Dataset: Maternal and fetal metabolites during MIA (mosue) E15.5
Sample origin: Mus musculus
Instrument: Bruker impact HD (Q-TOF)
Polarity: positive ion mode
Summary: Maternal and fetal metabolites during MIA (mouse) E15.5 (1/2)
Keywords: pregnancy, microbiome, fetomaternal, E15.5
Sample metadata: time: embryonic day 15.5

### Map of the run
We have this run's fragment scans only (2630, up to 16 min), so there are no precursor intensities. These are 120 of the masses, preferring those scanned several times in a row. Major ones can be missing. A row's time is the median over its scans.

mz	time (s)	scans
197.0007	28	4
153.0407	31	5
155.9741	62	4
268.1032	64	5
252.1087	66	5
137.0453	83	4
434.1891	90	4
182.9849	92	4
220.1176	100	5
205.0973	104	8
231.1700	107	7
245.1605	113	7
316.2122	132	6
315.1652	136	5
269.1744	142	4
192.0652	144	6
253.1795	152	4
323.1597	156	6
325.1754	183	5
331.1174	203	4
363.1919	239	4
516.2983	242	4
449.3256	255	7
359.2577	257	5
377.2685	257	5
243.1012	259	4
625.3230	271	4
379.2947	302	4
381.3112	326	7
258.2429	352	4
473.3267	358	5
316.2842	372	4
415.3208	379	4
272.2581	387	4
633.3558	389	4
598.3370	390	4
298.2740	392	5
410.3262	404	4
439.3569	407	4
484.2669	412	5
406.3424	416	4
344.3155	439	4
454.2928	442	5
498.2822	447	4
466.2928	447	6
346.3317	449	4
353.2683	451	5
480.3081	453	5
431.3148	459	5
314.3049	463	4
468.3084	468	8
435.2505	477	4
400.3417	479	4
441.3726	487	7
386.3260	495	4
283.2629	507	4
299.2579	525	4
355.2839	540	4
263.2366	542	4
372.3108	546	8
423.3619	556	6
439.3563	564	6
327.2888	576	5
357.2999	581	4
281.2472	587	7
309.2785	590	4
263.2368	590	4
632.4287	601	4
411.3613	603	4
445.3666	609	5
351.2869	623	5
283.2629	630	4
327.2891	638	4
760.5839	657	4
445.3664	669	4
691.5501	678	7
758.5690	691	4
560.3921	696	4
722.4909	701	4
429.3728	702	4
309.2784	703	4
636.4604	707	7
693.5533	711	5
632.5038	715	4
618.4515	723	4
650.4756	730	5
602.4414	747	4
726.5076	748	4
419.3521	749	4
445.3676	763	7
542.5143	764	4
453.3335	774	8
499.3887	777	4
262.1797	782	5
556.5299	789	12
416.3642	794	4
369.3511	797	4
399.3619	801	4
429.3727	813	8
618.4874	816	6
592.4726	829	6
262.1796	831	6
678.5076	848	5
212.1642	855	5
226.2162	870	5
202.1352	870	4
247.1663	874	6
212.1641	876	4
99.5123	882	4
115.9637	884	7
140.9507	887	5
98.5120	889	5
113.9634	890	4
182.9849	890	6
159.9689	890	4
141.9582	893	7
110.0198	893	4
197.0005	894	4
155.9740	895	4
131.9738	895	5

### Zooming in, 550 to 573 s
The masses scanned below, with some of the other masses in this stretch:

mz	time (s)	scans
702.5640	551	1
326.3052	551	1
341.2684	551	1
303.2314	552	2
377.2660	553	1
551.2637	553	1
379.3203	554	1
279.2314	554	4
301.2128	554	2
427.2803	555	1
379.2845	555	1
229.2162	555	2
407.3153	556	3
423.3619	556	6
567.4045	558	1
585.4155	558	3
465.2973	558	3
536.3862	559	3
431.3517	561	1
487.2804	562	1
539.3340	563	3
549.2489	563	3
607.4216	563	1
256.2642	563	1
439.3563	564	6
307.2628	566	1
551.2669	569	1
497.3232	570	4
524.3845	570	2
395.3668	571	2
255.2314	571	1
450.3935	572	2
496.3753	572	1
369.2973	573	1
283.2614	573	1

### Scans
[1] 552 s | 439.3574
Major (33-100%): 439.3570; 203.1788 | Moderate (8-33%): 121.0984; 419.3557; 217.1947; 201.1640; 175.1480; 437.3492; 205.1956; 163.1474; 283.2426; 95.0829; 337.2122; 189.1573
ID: Ion formula C30H47O2+; adduct and structure open.

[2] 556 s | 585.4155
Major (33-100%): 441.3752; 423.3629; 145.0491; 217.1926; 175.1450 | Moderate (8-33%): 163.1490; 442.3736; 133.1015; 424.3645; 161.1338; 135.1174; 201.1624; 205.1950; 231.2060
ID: Losses from the precursor: C6H10O5 to 423.3629. Small ions: 133.1015 C10H13+.

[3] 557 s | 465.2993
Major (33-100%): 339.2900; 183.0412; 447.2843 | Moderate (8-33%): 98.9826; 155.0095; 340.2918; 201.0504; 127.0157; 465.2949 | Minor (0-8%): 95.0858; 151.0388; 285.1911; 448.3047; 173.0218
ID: Likely formula C23H45O7P ([M+H]+, ion C23H46O7P+). (p = 0.93).
Possible structures for C23H45O7P [M+H]+ (probability):
- CCCCCCCCC=CCCCCCCCC(=O)OCC(O)COP(=O)(O)OCC (50%)
- CCCCCCCCC=CCCCCCCCC(=O)OCC(O)COP(=O)(OC)OC (18%)
- other (32%)
Fragment ions:
- 95.0858 C7H11+
- 127.0157 C2H8O4P+
- 151.0388 C8H7O3+
- 155.0095 C3H8O5P+
- 183.0412 C5H12O5P+
- 339.2900 C21H39O3+

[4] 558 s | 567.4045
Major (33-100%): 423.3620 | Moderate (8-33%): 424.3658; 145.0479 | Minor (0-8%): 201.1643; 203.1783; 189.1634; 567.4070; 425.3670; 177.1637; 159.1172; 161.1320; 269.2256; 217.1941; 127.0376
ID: Tentative composition C36H55O5+. (p = 0.88). Likely class: Prenol lipids.
Possible structures for C36H56O6 [M+H-H2O]+ (probability):
- CC1=C(O)C(=O)CC(OC2CC(C)(C)CC3C4=CCC5C6(C)CCC(O)C(C)(CO)C6CCC5(C)C4(C)CCC23C)O1 (14%)
- other (86%)
Fragment ions:
- 189.1634 C14H21+
- 201.1643 C15H21+
- 203.1783 C15H23+
- 423.3620 C30H47O+
- 567.4070 C36H55O5+ precursor

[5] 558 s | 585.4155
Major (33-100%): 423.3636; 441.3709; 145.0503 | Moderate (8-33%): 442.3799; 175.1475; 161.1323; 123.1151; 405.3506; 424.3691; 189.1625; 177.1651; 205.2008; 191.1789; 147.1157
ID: Tentative composition C36H57O6+. (p = 0.86).
Fragment ions:
- 145.0503 C6H9O4+
- 147.1157 C11H15+
- 161.1323 C12H17+
- 175.1475 C13H19+
- 191.1789 C14H23+
- 405.3506 C30H45+
- 441.3709 C30H49O2+
- 442.3799 C30H50O2+•

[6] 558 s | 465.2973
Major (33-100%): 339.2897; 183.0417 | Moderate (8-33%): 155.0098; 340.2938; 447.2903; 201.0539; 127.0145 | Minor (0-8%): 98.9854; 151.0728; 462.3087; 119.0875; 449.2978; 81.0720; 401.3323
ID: Likely formula C23H45O7P ([M+H]+, ion C23H46O7P+). (p = 0.91). Likely class: Glycerophospholipids. This scan alone may not settle the call.
Possible structures for C23H45O7P [M+H]+ (probability):
- CCCCCCCCC=CCCCCCCCC(=O)OCC(O)COP(=O)(O)OCC (45%)
- CCCCCCCCC=CCCCCCCCC(=O)OCC(O)COP(=O)(OC)OC (16%)
- other (39%)
Fragment ions:
- 127.0145 C2H8O4P+
- 155.0098 C3H8O5P+
- 183.0417 C5H12O5P+
- 339.2897 C21H39O3+

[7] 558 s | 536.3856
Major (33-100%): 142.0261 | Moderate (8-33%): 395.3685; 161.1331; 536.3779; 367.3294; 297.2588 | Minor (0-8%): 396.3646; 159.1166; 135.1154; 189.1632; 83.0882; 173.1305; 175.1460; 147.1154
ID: Tentative composition C31H55NO4P+. (p = 0.60).
Fragment ions:
- 142.0261 C2H9NO4P+
- 159.1166 C12H15+
- 161.1331 C12H17+
- 189.1632 C14H21+

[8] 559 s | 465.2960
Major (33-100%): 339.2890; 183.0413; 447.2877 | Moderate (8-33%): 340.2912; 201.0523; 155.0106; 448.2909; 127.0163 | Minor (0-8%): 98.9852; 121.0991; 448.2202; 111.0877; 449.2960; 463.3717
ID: Likely formula C23H45O7P ([M+H]+, ion C23H46O7P+). (p = 0.96).
Possible structures for C23H45O7P [M+H]+ (probability):
- CCCCCCCCC=CCCCCCCCC(=O)OCC(O)COP(=O)(O)OCC (50%)
- CCCCCCCCC=CCCCCCCCC(=O)OCC(O)COP(=O)(OC)OC (18%)
- other (32%)
Fragment ions:
- 155.0106 C3H8O5P+
- 183.0413 C5H12O5P+
- 201.0523 C5H14O6P+
- 339.2890 C21H39O3+
- 447.2877 C23H44O6P+

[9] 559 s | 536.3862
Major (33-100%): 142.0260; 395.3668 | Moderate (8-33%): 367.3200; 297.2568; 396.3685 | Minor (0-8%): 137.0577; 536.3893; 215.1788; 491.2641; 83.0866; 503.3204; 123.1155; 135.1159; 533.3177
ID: Tentative composition C31H55NO4P+. (p = 0.58).
Fragment ions:
- 135.1159 C10H15+
- 142.0260 C2H9NO4P+
- 215.1788 C16H23+
- 297.2568 C22H33+
- 395.3668 C29H47+
- 536.3893 C31H55NO4P+ precursor

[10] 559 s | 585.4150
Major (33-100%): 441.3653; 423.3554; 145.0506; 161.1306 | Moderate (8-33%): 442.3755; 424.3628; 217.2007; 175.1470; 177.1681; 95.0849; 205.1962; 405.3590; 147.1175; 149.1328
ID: Tentative composition C36H57O6+. This scan alone may not settle the call. Much of the strong signal is not assigned to this ion.

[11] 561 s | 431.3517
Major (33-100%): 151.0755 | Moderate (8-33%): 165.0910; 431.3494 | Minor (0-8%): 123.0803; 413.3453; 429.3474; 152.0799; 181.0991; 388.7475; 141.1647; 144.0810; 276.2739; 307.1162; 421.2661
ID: Tentative formulas, best first: C28H47O3+ 0.78. If right, neutral C28H46O3, [M+H]+. Assuming C28H47O3+: assigned ions: 165.0910 C10H13O2+, 151.0755 C9H11O2+, 123.0803 C8H11O+.

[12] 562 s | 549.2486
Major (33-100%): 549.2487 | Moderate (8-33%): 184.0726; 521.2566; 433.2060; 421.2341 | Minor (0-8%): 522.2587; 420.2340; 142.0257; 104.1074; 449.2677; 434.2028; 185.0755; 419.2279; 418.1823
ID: Small ions: 104.1074 C5H14NO+.

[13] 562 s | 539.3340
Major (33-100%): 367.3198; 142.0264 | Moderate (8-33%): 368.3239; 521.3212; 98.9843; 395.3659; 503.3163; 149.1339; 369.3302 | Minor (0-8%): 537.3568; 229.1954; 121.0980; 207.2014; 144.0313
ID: Likely the lipid LPG 20:1 (C26H51O9P, [M+H]+). (p = 0.75).
Fragment ions:
- 98.9843 H4O4P+
- 142.0264 C6H6O4+•
- 229.1954 C17H25+
- 367.3198 C23H43O3+
- 521.3212 C26H50O8P+

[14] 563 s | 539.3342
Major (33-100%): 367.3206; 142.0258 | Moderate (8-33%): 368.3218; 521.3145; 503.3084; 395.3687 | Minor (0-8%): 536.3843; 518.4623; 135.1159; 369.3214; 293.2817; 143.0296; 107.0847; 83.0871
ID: Likely the lipid LPG 20:1 (C26H51O9P, [M+H]+). (p = 0.75).
Fragment ions:
- 142.0258 C6H6O4+•
- 367.3206 C23H43O3+

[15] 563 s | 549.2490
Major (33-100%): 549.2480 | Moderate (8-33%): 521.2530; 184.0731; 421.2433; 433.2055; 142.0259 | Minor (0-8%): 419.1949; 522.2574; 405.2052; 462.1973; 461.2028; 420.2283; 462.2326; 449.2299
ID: Losses from the precursor: CO to 521.2530.

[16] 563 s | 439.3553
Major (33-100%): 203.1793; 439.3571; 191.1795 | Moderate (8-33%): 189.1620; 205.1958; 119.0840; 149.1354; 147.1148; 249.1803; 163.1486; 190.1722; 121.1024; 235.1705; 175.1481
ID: Ion formula C30H47O2+; adduct and structure open. This scan alone may not settle the call. (p = 0.95).
Possible structures for C30H48O3 [M+H-H2O]+ (probability):
- Ursolic acid (Malol), CC1CC(C(=O)O)C2CCC3(C)C(=CCC4C5(C)CCC(O)C(C)(C)C5CCC43C)C2C1C (8%)
- Maprounic acid b805169k075, CC1CCC2(C)CCC3(C)C(=CCC4C5(C)CCC(O)C(C)(C)C5CCC43C)C2C1C(=O)O (8%)
- Dulcioic acid, CC1C(C(=O)O)CCC2(C)CCC3(C)C(=CCC4C5(C)CCC(O)C(C)(C)C5CCC43C)C12 (5%)
- Oleanolic Acid (Caryophyllin), CC1(C)CC(C(=O)O)C2CCC3(C)C(=CCC4C5(C)CCC(O)C(C)(C)C5CCC43C)C2C1 (3%)
- other (76%)
Fragment ions:
- 163.1486 C12H19+
- 175.1481 C13H19+
- 190.1722 C14H22+•
- 191.1795 C14H23+
- 203.1793 C15H23+
- 439.3571 C30H47O2+ precursor

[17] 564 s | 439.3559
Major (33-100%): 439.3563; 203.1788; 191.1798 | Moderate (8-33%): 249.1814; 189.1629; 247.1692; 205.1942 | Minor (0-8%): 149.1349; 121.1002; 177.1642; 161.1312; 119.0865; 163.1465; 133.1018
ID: Ion formula C30H47O2+; adduct and structure open. (p = 1.00).
Fragment ions:
- 121.1002 C9H13+
- 133.1018 C10H13+
- 177.1642 C13H21+
- 189.1629 C14H21+
- 191.1798 C14H23+
- 203.1788 C15H23+
- 205.1942 C15H25+
- 247.1692 C16H23O2+
- 439.3563 C30H47O2+ precursor

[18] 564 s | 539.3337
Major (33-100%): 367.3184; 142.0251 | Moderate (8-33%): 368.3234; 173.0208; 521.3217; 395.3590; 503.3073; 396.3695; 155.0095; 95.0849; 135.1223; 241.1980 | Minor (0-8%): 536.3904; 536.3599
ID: Tentative composition C26H52O9P+.

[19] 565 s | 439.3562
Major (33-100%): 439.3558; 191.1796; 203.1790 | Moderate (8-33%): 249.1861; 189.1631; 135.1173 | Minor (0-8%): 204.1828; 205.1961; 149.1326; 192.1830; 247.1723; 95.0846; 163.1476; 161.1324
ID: Ion formula C30H47O2+; adduct and structure open. (p = 1.00). Likely class: Prenol lipids.
Fragment ions:
- 95.0846 C7H11+
- 135.1173 C10H15+
- 149.1326 C11H17+
- 161.1324 C12H17+
- 163.1476 C12H19+
- 189.1631 C14H21+
- 191.1796 C14H23+
- 203.1790 C15H23+
- 439.3558 C30H47O2+ precursor

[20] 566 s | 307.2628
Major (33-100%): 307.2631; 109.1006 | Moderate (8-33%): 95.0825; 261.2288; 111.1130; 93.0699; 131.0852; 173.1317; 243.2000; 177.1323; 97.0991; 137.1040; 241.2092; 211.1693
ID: Ion formula C20H35O2+; adduct and structure open.

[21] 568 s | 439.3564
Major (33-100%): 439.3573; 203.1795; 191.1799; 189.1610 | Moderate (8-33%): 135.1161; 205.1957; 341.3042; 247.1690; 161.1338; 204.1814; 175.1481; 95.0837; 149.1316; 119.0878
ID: Ion formula C30H47O2+; adduct and structure open. (p = 1.00). Likely class: Prenol lipids.
Possible structures for C30H48O3 [M+H-H2O]+ (probability):
- Ursolic acid (Malol), CC1CC(C(=O)O)C2CCC3(C)C(=CCC4C5(C)CCC(O)C(C)(C)C5CCC43C)C2C1C (9%)
- Maprounic acid b805169k075, CC1CCC2(C)CCC3(C)C(=CCC4C5(C)CCC(O)C(C)(C)C5CCC43C)C2C1C(=O)O (9%)
- Dulcioic acid, CC1C(C(=O)O)CCC2(C)CCC3(C)C(=CCC4C5(C)CCC(O)C(C)(C)C5CCC43C)C12 (6%)
- Oleanolic Acid (Caryophyllin), CC1(C)CC(C(=O)O)C2CCC3(C)C(=CCC4C5(C)CCC(O)C(C)(C)C5CCC43C)C2C1 (3%)
- other (73%)
Fragment ions:
- 135.1161 C10H15+
- 149.1316 C11H17+
- 175.1481 C13H19+
- 191.1799 C14H23+
- 203.1795 C15H23+
- 205.1957 C15H25+
- 247.1690 C16H23O2+
- 439.3573 C30H47O2+ precursor

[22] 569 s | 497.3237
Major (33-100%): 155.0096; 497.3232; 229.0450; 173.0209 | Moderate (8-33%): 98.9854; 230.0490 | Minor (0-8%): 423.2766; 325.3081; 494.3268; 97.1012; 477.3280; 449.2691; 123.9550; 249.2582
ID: Likely the lipid LPG O-18:1 (C24H49O8P, [M+H]+). (p = 0.87).
Fragment ions:
- 97.1012 C7H13+
- 155.0096 C3H8O5P+
- 173.0209 C3H10O6P+
- 497.3232 C24H50O8P+ precursor

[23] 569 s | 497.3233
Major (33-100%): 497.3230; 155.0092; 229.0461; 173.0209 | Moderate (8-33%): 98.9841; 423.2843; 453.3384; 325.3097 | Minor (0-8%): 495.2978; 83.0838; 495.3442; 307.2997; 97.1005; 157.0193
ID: Likely the lipid LPG O-18:1 (C24H49O8P, [M+H]+). (p = 0.89).
Fragment ions:
- 97.1005 C7H13+
- 98.9841 H4O4P+
- 155.0092 C3H8O5P+
- 173.0209 C3H10O6P+
- 229.0461 C6H14O7P+
- 307.2997 C21H39O+
- 325.3097 C21H41O2+
- 497.3230 C24H50O8P+ precursor

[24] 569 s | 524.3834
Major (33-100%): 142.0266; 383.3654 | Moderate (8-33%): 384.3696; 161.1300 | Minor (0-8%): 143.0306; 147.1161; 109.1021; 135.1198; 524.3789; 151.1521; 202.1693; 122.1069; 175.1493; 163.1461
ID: Losses from the precursor: C2H8NO4P to 383.3654. Small ions: 147.1161 C11H15+.

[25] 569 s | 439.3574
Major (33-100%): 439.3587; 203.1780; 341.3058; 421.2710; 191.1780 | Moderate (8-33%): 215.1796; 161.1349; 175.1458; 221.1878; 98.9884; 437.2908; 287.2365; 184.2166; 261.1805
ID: Tentative composition C30H47O2+. Much of the strong signal is not assigned to this ion.

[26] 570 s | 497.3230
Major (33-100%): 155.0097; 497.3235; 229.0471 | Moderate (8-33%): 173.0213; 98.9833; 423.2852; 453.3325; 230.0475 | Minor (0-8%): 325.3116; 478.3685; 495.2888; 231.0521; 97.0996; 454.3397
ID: Likely the lipid LPG O-18:1 (C24H49O8P, [M+H]+). (p = 0.88).
Fragment ions:
- 98.9833 H4O4P+
- 155.0097 C3H8O5P+
- 173.0213 C3H10O6P+
- 229.0471 C6H14O7P+
- 423.2852 C21H44O6P+
- 453.3325 C23H50O6P+
- 497.3235 C24H50O8P+ precursor

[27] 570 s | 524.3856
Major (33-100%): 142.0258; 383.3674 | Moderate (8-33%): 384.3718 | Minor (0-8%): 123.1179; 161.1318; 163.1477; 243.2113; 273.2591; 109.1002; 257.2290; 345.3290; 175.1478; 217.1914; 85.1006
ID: Likely formula C30H54NO4P ([M+H]+, ion C30H55NO4P+). (p = 0.87). Likely class: Steroids and steroid derivatives.
Possible structures for C30H54NO4P [M+H]+ (probability):
- CC(C)C(C)CCC(C)C1CCC2C3CC=C4CC(OP(=O)(O)OCCN)CCC4(C)C3CCC12C (in silico) (9%)
- CC(C)CCCCC(C)C1CCC2C3CC=C4CC(OP(=O)(O)OCCN)CCC4(C)C3CCC12C (in silico) (4%)
- other (87%)
Fragment ions:
- 142.0258 C2H9NO4P+
- 161.1318 C12H17+
- 383.3674 C28H47+

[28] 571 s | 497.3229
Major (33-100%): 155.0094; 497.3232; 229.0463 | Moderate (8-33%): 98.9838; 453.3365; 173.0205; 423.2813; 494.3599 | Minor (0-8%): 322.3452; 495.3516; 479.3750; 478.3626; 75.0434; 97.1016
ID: Likely the lipid LPG O-18:1 (C24H49O8P, [M+H]+). (p = 0.87).
Fragment ions:
- 75.0434 C3H7O2+
- 97.1016 C7H13+
- 98.9838 H4O4P+
- 155.0094 C3H8O5P+
- 173.0205 C3H10O6P+
- 229.0463 C6H14O7P+
- 497.3232 C24H50O8P+ precursor

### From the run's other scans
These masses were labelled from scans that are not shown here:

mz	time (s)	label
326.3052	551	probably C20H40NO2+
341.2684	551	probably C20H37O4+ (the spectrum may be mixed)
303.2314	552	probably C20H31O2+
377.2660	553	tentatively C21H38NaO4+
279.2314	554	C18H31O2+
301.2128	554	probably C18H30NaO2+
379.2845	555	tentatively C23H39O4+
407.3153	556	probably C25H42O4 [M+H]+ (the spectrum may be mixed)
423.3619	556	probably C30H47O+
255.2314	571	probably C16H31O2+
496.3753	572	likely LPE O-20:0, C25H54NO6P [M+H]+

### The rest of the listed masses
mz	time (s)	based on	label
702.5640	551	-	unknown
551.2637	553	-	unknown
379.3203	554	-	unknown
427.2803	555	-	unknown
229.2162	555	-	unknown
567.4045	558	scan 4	tentatively C36H55O5+
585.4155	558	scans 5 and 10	tentatively C36H57O6+
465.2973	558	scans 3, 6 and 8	probably C23H45O7P [M+H]+
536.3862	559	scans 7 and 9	tentatively C31H55NO4P+
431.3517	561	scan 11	unknown
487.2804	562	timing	probably [M+Na]+ of the molecule that gives 465.2973 (C23H45O7P)
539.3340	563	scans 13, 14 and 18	likely LPG 20:1, C26H51O9P [M+H]+
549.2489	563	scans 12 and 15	unknown
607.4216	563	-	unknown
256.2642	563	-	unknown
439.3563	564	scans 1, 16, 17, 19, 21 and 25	probably C30H47O2+
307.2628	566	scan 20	probably C20H35O2+
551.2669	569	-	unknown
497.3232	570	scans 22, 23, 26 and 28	likely LPG O-18:1, C24H49O8P [M+H]+
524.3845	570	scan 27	probably C30H54NO4P [M+H]+
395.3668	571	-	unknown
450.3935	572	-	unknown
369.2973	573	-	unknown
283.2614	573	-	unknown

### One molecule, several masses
- At 558 s, 2 masses probably come from one molecule, C23H45O7P: 465.2973 [M+H]+ and 487.2804 [M+Na]+.